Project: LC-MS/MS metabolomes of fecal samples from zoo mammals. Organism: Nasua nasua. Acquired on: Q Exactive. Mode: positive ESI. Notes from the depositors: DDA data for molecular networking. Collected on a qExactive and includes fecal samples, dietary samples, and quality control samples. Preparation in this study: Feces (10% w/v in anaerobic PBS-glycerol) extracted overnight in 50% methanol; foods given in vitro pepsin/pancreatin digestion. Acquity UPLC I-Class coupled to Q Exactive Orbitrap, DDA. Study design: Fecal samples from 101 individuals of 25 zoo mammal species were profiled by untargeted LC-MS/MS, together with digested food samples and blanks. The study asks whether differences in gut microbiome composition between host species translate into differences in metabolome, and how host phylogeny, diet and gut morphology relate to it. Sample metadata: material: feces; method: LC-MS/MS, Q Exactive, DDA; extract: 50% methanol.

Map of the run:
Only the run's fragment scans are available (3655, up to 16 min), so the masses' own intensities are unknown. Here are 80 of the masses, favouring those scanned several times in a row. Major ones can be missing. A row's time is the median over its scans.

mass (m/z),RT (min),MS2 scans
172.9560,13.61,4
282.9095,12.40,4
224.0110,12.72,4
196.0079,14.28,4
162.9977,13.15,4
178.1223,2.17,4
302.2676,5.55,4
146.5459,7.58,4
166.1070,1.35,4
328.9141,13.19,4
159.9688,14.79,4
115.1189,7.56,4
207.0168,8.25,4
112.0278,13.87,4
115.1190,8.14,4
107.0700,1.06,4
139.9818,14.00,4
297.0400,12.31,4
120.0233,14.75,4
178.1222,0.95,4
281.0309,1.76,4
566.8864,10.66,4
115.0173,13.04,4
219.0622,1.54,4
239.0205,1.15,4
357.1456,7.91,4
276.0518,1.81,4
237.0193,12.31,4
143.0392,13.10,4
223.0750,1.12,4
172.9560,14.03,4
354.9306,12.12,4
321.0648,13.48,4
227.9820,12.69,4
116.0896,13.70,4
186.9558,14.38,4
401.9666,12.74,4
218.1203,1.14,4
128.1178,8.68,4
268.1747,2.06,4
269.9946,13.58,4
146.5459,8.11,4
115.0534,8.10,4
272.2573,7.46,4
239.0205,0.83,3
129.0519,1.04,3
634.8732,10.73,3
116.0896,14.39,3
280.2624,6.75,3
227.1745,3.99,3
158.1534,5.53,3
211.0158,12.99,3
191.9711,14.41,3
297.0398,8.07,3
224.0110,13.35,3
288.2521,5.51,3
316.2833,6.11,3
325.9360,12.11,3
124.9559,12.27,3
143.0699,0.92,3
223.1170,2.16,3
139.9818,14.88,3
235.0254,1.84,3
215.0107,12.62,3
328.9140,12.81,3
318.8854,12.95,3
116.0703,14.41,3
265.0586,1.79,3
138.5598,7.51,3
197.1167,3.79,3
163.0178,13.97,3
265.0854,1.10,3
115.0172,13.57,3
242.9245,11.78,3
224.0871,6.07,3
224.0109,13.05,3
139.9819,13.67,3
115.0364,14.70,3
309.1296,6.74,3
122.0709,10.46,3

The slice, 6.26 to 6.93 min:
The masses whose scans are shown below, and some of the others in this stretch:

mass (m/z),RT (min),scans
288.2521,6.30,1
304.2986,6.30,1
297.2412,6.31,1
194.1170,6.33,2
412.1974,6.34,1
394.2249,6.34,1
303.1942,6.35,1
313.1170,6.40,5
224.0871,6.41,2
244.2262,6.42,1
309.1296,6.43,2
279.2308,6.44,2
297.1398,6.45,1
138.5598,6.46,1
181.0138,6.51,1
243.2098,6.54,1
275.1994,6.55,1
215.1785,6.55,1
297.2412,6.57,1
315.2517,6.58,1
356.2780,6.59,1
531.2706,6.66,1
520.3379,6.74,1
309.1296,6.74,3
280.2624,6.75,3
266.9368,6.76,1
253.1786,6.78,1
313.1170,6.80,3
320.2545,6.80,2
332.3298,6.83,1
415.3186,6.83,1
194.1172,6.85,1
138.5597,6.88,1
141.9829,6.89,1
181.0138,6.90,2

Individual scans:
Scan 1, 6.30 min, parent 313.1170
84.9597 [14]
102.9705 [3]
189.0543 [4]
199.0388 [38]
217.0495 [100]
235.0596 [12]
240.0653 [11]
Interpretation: Level 4: C17H16N2O4 | [M+H]+.
Fragment ions: 189.0543: C11H9O3+; 199.0388: C12H7O3+; 217.0495: C12H9O4+ loss of C5H8N2; 240.0653: C14H10NO3+ loss of C3H7NO

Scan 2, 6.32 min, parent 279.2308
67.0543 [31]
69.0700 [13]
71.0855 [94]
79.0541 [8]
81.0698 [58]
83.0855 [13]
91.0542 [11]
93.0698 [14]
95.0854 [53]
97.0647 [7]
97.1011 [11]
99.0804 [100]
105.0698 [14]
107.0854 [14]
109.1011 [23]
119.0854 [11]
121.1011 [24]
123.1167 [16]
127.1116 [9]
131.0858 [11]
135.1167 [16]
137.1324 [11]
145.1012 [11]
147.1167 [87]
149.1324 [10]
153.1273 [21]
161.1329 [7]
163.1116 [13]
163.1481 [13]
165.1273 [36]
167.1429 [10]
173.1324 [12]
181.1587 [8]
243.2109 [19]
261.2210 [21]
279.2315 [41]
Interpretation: The ion is C18H31O2+. Confidence 1.00. Likely class: Fatty Acyls.
Fragment ions: 67.0543: C5H7+; 69.0700: C5H9+; 71.0855: C5H11+; 79.0541: C6H7+; 81.0698: C6H9+; 83.0855: C6H11+; 91.0542: C7H7+; 93.0698: C7H9+; 95.0854: C7H11+; 97.0647: C6H9O+; 97.1011: C7H13+; 99.0804: C6H11O+; 105.0698: C8H9+; 107.0854: C8H11+; 109.1011: C8H13+; 119.0854: C9H11+; 121.1011: C9H13+; 123.1167: C9H15+; 127.1116: C8H15O+; 131.0858: C10H11+; 135.1167: C10H15+; 137.1324: C10H17+; 145.1012: C11H13+; 147.1167: C11H15+; 149.1324: C11H17+; 153.1273: C10H17O+; 161.1329: C12H17+; 163.1116: C11H15O+; 163.1481: C12H19+; 165.1273: C11H17O+; 167.1429: C11H19O+; 181.1587: C12H21O+ loss of C6H10O; 243.2109: C18H27+ loss of 2 H2O; 261.2210: C18H29O+ loss of H2O; 279.2315: C18H31O2+ precursor

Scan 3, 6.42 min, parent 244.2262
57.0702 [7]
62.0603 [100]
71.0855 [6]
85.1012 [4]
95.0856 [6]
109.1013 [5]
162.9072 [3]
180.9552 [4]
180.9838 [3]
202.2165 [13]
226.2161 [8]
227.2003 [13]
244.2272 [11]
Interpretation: NAE 12:0, C14H29NO2, [M+H]+; N-acylethanolamine by its class-specific fragments.
Fragment ions: 57.0702: C4H9+; 62.0603: C2H8NO+; 71.0855: C5H11+; 85.1012: C6H13+; 95.0856: C7H11+; 109.1013: C8H13+; 202.2165: C12H28NO+ loss of C2H2O; 226.2161: C14H28NO+ loss of H2O; 227.2003: C14H27O2+ loss of NH3; 244.2272: C14H30NO2+ precursor

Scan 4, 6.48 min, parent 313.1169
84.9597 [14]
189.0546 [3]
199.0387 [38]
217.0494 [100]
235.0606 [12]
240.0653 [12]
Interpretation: Ion C17H17N2O4+; neutral C17H16N2O4, RDBE 11; structure open.
Fragment ions: 199.0387: C12H7O3+; 217.0494: C12H9O4+ loss of C5H8N2; 240.0653: C14H10NO3+ loss of C3H7NO

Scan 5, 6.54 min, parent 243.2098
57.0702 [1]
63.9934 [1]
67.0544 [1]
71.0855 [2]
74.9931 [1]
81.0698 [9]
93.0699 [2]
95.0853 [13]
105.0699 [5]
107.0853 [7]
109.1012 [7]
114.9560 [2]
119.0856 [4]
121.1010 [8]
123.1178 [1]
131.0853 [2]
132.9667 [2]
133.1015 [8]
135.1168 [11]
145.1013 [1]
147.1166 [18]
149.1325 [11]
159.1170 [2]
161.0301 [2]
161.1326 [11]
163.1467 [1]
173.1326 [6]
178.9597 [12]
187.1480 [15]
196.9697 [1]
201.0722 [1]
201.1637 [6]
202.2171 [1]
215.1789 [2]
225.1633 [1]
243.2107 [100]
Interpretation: The ion is C18H27+. Confidence 1.00.
Fragment ions: 57.0702: C4H9+; 67.0544: C5H7+; 71.0855: C5H11+; 81.0698: C6H9+; 93.0699: C7H9+; 95.0853: C7H11+; 105.0699: C8H9+; 107.0853: C8H11+; 109.1012: C8H13+; 119.0856: C9H11+; 121.1010: C9H13+; 131.0853: C10H11+; 133.1015: C10H13+; 135.1168: C10H15+; 145.1013: C11H13+ loss of C7H14; 147.1166: C11H15+ loss of C7H12; 149.1325: C11H17+ loss of C7H10; 159.1170: C12H15+ loss of C6H12; 161.1326: C12H17+ loss of C6H10; 173.1326: C13H17+ loss of C5H10; 187.1480: C14H19+ loss of C4H8; 201.1637: C15H21+ loss of C3H6; 215.1789: C16H23+ loss of C2H4; 243.2107: C18H27+ precursor

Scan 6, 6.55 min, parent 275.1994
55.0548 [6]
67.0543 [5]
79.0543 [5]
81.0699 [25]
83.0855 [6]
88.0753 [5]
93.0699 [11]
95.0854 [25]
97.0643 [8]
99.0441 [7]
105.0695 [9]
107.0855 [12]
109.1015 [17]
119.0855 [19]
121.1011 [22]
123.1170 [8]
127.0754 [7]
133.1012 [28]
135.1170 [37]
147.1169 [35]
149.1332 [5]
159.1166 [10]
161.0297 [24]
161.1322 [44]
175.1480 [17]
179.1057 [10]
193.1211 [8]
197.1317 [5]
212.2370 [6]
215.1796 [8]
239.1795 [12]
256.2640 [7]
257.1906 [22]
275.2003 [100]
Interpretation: The ion is C18H27O2+. Confidence 1.00.
Fragment ions: 55.0548: C4H7+; 67.0543: C5H7+; 79.0543: C6H7+; 81.0699: C6H9+; 83.0855: C6H11+; 93.0699: C7H9+; 95.0854: C7H11+; 97.0643: C6H9O+; 99.0441: C5H7O2+; 105.0695: C8H9+; 107.0855: C8H11+; 109.1015: C8H13+; 119.0855: C9H11+; 121.1011: C9H13+; 123.1170: C9H15+; 127.0754: C7H11O2+; 133.1012: C10H13+; 135.1170: C10H15+; 147.1169: C11H15+; 149.1332: C11H17+; 159.1166: C12H15+; 161.1322: C12H17+; 175.1480: C13H19+; 179.1057: C11H15O2+ loss of C7H12; 197.1317: C15H17+; 215.1796: C16H23+ loss of C2H4O2; 239.1795: C18H23+ loss of 2 H2O; 257.1906: C18H25O+ loss of H2O; 275.2003: C18H27O2+ precursor

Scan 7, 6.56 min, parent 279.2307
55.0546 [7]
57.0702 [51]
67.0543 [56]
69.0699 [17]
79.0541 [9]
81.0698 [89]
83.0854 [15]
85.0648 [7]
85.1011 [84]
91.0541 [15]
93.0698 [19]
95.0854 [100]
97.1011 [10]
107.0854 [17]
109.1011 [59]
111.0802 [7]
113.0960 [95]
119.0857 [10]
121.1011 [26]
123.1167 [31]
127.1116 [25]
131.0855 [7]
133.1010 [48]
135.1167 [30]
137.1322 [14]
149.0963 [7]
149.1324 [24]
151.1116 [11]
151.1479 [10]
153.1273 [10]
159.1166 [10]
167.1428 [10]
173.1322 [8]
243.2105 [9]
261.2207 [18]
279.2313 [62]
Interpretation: The ion is C18H31O2+. Confidence 1.00. Likely class: Fatty Acyls.
Fragment ions: 55.0546: C4H7+; 57.0702: C4H9+; 67.0543: C5H7+; 69.0699: C5H9+; 79.0541: C6H7+; 81.0698: C6H9+; 83.0854: C6H11+; 85.0648: C5H9O+; 85.1011: C6H13+; 91.0541: C7H7+; 93.0698: C7H9+; 95.0854: C7H11+; 97.1011: C7H13+; 107.0854: C8H11+; 109.1011: C8H13+; 111.0802: C7H11O+; 113.0960: C7H13O+; 119.0857: C9H11+; 121.1011: C9H13+; 123.1167: C9H15+; 127.1116: C8H15O+; 131.0855: C10H11+; 133.1010: C10H13+; 135.1167: C10H15+; 137.1322: C10H17+; 149.0963: C10H13O+; 149.1324: C11H17+; 151.1116: C10H15O+; 151.1479: C11H19+; 153.1273: C10H17O+; 167.1428: C11H19O+; 243.2105: C18H27+ loss of 2 H2O; 261.2207: C18H29O+ loss of H2O; 279.2313: C18H31O2+ precursor

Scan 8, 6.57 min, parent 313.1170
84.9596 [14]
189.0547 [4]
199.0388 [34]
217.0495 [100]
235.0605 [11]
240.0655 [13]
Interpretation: Formula only (level 4): C17H16N2O4, [M+H]+.
Fragment ions: 189.0547: C11H9O3+; 199.0388: C12H7O3+; 217.0495: C12H9O4+ loss of C5H8N2; 240.0655: C14H10NO3+ loss of C3H7NO

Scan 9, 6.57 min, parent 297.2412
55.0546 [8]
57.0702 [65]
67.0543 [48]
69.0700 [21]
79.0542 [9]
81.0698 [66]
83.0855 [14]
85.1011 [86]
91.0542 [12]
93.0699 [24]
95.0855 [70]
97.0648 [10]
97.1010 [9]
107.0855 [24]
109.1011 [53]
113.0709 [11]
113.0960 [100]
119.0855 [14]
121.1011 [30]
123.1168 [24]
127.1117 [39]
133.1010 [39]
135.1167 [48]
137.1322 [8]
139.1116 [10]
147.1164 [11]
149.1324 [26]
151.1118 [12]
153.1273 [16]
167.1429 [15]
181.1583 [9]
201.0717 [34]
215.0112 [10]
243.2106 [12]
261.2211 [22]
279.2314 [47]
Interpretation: The ion is C18H33O3+. Confidence 1.00. Likely class: Fatty Acyls.
Fragment ions: 55.0546: C4H7+; 57.0702: C4H9+; 67.0543: C5H7+; 69.0700: C5H9+; 79.0542: C6H7+; 81.0698: C6H9+; 83.0855: C6H11+; 85.1011: C6H13+; 91.0542: C7H7+; 93.0699: C7H9+; 95.0855: C7H11+; 97.0648: C6H9O+; 97.1010: C7H13+; 107.0855: C8H11+; 109.1011: C8H13+; 113.0960: C7H13O+; 119.0855: C9H11+; 121.1011: C9H13+; 123.1168: C9H15+; 127.1117: C8H15O+; 133.1010: C10H13+; 135.1167: C10H15+; 137.1322: C10H17+; 139.1116: C9H15O+; 147.1164: C11H15+; 149.1324: C11H17+; 151.1118: C10H15O+; 153.1273: C10H17O+; 167.1429: C11H19O+; 181.1583: C12H21O+; 243.2106: C18H27+ loss of 3 H2O; 261.2211: C18H29O+ loss of 2 H2O; 279.2314: C18H31O2+ loss of H2O

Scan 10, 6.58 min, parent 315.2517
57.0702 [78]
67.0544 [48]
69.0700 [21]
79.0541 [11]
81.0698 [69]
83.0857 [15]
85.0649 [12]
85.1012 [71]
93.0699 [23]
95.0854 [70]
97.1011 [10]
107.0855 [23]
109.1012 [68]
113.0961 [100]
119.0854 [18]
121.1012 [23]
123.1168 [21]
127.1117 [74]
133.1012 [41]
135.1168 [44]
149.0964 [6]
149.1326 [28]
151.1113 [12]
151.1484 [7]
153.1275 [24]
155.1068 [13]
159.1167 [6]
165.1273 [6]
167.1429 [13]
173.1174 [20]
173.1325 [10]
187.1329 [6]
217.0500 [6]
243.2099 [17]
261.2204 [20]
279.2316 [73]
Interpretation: A weak lead: FA 18:1;O2, C18H34O4, [M+H]+. Confidence 0.67.
Fragment ions: 57.0702: C4H9+; 67.0544: C5H7+; 69.0700: C5H9+; 79.0541: C6H7+; 81.0698: C6H9+; 83.0857: C6H11+; 85.0649: C5H9O+; 85.1012: C6H13+; 93.0699: C7H9+; 95.0854: C7H11+; 97.1011: C7H13+; 107.0855: C8H11+; 109.1012: C8H13+; 113.0961: C7H13O+; 119.0854: C9H11+; 121.1012: C9H13+; 123.1168: C9H15+; 127.1117: C8H15O+; 133.1012: C10H13+; 135.1168: C10H15+; 149.0964: C10H13O+; 149.1326: C11H17+; 151.1113: C10H15O+; 151.1484: C11H19+; 153.1275: C10H17O+; 155.1068: C9H15O2+; 159.1167: C12H15+; 165.1273: C11H17O+; 167.1429: C11H19O+; 173.1174: C9H17O3+; 173.1325: C13H17+; 187.1329: C10H19O3+; 243.2099: C18H27+; 261.2204: C18H29O+ loss of 3 H2O; 279.2316: C18H31O2+ loss of 2 H2O

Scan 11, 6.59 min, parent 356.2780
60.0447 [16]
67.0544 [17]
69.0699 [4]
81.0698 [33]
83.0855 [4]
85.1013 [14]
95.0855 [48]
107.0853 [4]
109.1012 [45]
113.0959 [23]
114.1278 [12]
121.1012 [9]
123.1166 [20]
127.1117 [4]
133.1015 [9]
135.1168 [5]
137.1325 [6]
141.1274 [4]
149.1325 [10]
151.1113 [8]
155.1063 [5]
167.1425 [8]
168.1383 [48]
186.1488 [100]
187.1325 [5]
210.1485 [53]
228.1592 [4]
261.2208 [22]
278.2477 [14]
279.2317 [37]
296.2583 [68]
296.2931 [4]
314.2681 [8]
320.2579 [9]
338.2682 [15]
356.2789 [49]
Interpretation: The ion is C20H38NO4+. Confidence 0.98.
Fragment ions: 60.0447: C2H6NO+; 67.0544: C5H7+; 69.0699: C5H9+; 81.0698: C6H9+; 83.0855: C6H11+; 85.1013: C6H13+; 95.0855: C7H11+; 107.0853: C8H11+; 109.1012: C8H13+; 113.0959: C7H13O+; 114.1278: C7H16N+; 121.1012: C9H13+; 123.1166: C9H15+; 127.1117: C8H15O+; 133.1015: C10H13+; 135.1168: C10H15+; 137.1325: C10H17+; 149.1325: C11H17+; 151.1113: C10H15O+; 155.1063: C9H15O2+; 167.1425: C11H19O+; 168.1383: C10H18NO+; 186.1488: C10H20NO2+; 187.1325: C10H19O3+; 210.1485: C12H20NO2+; 228.1592: C12H22NO3+; 261.2208: C18H29O+; 278.2477: C18H32NO+ loss of C2H6O3; 279.2317: C18H31O2+ loss of C2H7NO2; 296.2583: C18H34NO2+ loss of C2H4O2; 314.2681: C18H36NO3+ loss of C2H2O; 320.2579: C20H34NO2+ loss of 2 H2O; 338.2682: C20H36NO3+ loss of H2O; 356.2789: C20H38NO4+ precursor

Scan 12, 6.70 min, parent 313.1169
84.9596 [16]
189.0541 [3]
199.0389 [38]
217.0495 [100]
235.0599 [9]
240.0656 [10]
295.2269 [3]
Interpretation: Ion C17H17N2O4+; neutral C17H16N2O4, RDBE 11; structure open.
Fragment ions: 199.0389: C12H7O3+; 217.0495: C12H9O4+ loss of C5H8N2; 240.0656: C14H10NO3+ loss of C3H7NO

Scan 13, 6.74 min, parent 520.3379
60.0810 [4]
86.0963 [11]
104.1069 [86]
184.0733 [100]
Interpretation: Fragments are those of a lysophosphatidylcholine. Mass fits LPC 18:2, C26H50NO7P, as [M+H]+.
Fragment ions: 60.0810: C3H10N+; 86.0963: C5H12N+; 104.1069: C5H14NO+; 184.0733: C5H15NO4P+

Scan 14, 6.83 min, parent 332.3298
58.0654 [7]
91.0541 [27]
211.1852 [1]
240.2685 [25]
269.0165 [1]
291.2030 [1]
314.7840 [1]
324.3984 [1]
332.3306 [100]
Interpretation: The ion is C23H42N+. Confidence 1.00. Likely class: Benzene and substituted derivatives.
Fragment ions: 58.0654: C3H8N+; 91.0541: C7H7+; 240.2685: C16H34N+ loss of C7H8; 332.3306: C23H42N+ precursor

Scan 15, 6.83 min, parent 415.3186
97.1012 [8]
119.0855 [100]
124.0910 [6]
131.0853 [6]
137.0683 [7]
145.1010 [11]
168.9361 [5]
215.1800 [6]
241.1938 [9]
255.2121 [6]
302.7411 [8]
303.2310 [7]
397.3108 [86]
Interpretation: The ion is C27H43O3+. Confidence 1.00. Likely class: Steroids and steroid derivatives.
Fragment ions: 97.1012: C7H13+; 119.0855: C9H11+; 131.0853: C10H11+; 145.1010: C11H13+; 215.1800: C16H23+; 303.2310: C20H31O2+; 397.3108: C27H41O2+ loss of H2O

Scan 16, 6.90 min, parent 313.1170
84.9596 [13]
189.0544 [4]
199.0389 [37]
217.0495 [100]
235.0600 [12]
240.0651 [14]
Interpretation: Level 4: C17H16N2O4 | [M+H]+.
Fragment ions: 199.0389: C12H7O3+; 217.0495: C12H9O4+ loss of C5H8N2; 240.0651: C14H10NO3+ loss of C3H7NO

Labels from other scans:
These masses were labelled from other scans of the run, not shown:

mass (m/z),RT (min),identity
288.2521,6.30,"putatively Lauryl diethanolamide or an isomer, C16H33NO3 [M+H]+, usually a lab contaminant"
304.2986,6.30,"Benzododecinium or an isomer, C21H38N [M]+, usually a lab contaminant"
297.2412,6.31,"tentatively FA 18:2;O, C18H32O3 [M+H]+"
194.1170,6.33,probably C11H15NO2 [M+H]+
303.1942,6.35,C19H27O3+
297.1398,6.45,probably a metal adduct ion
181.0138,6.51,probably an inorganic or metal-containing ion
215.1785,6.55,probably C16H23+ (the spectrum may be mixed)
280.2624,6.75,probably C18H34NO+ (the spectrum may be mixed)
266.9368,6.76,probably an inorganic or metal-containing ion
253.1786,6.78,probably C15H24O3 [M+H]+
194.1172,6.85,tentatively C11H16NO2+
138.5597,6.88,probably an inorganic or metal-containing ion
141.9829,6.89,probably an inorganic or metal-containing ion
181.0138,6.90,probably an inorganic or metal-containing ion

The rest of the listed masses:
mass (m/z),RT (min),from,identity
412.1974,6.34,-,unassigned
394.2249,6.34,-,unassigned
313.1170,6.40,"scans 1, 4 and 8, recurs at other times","probably C17H16N2O4 [M+H]+ (perhaps background, or a peak's tail)"
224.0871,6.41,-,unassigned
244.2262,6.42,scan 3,"NAE 12:0, C14H29NO2 [M+H]+"
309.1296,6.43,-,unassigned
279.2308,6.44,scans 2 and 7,C18H31O2+
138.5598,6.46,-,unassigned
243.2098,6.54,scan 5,C18H27+
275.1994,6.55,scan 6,C18H27O2+
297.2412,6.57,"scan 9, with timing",probably [M+H-H2O]+ of the molecule that gives 315.2517 (tentatively FA 18:1;O2)
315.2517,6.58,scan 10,"tentatively FA 18:1;O2, C18H34O4 [M+H]+"
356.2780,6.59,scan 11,C20H38NO4+
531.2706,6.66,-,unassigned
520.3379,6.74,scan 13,"LPC 18:2, C26H50NO7P [M+H]+"
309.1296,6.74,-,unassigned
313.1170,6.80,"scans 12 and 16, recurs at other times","probably C17H16N2O4 [M+H]+ (perhaps background, or a peak's tail)"
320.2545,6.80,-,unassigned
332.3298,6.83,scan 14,C23H42N+
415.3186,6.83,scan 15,C27H43O3+

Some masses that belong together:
- At 6.58 min, 2 masses probably come from one molecule, tentatively FA 18:1;O2 (C18H34O4): 315.2517 [M+H]+ and 297.2412 [M+H-H2O]+.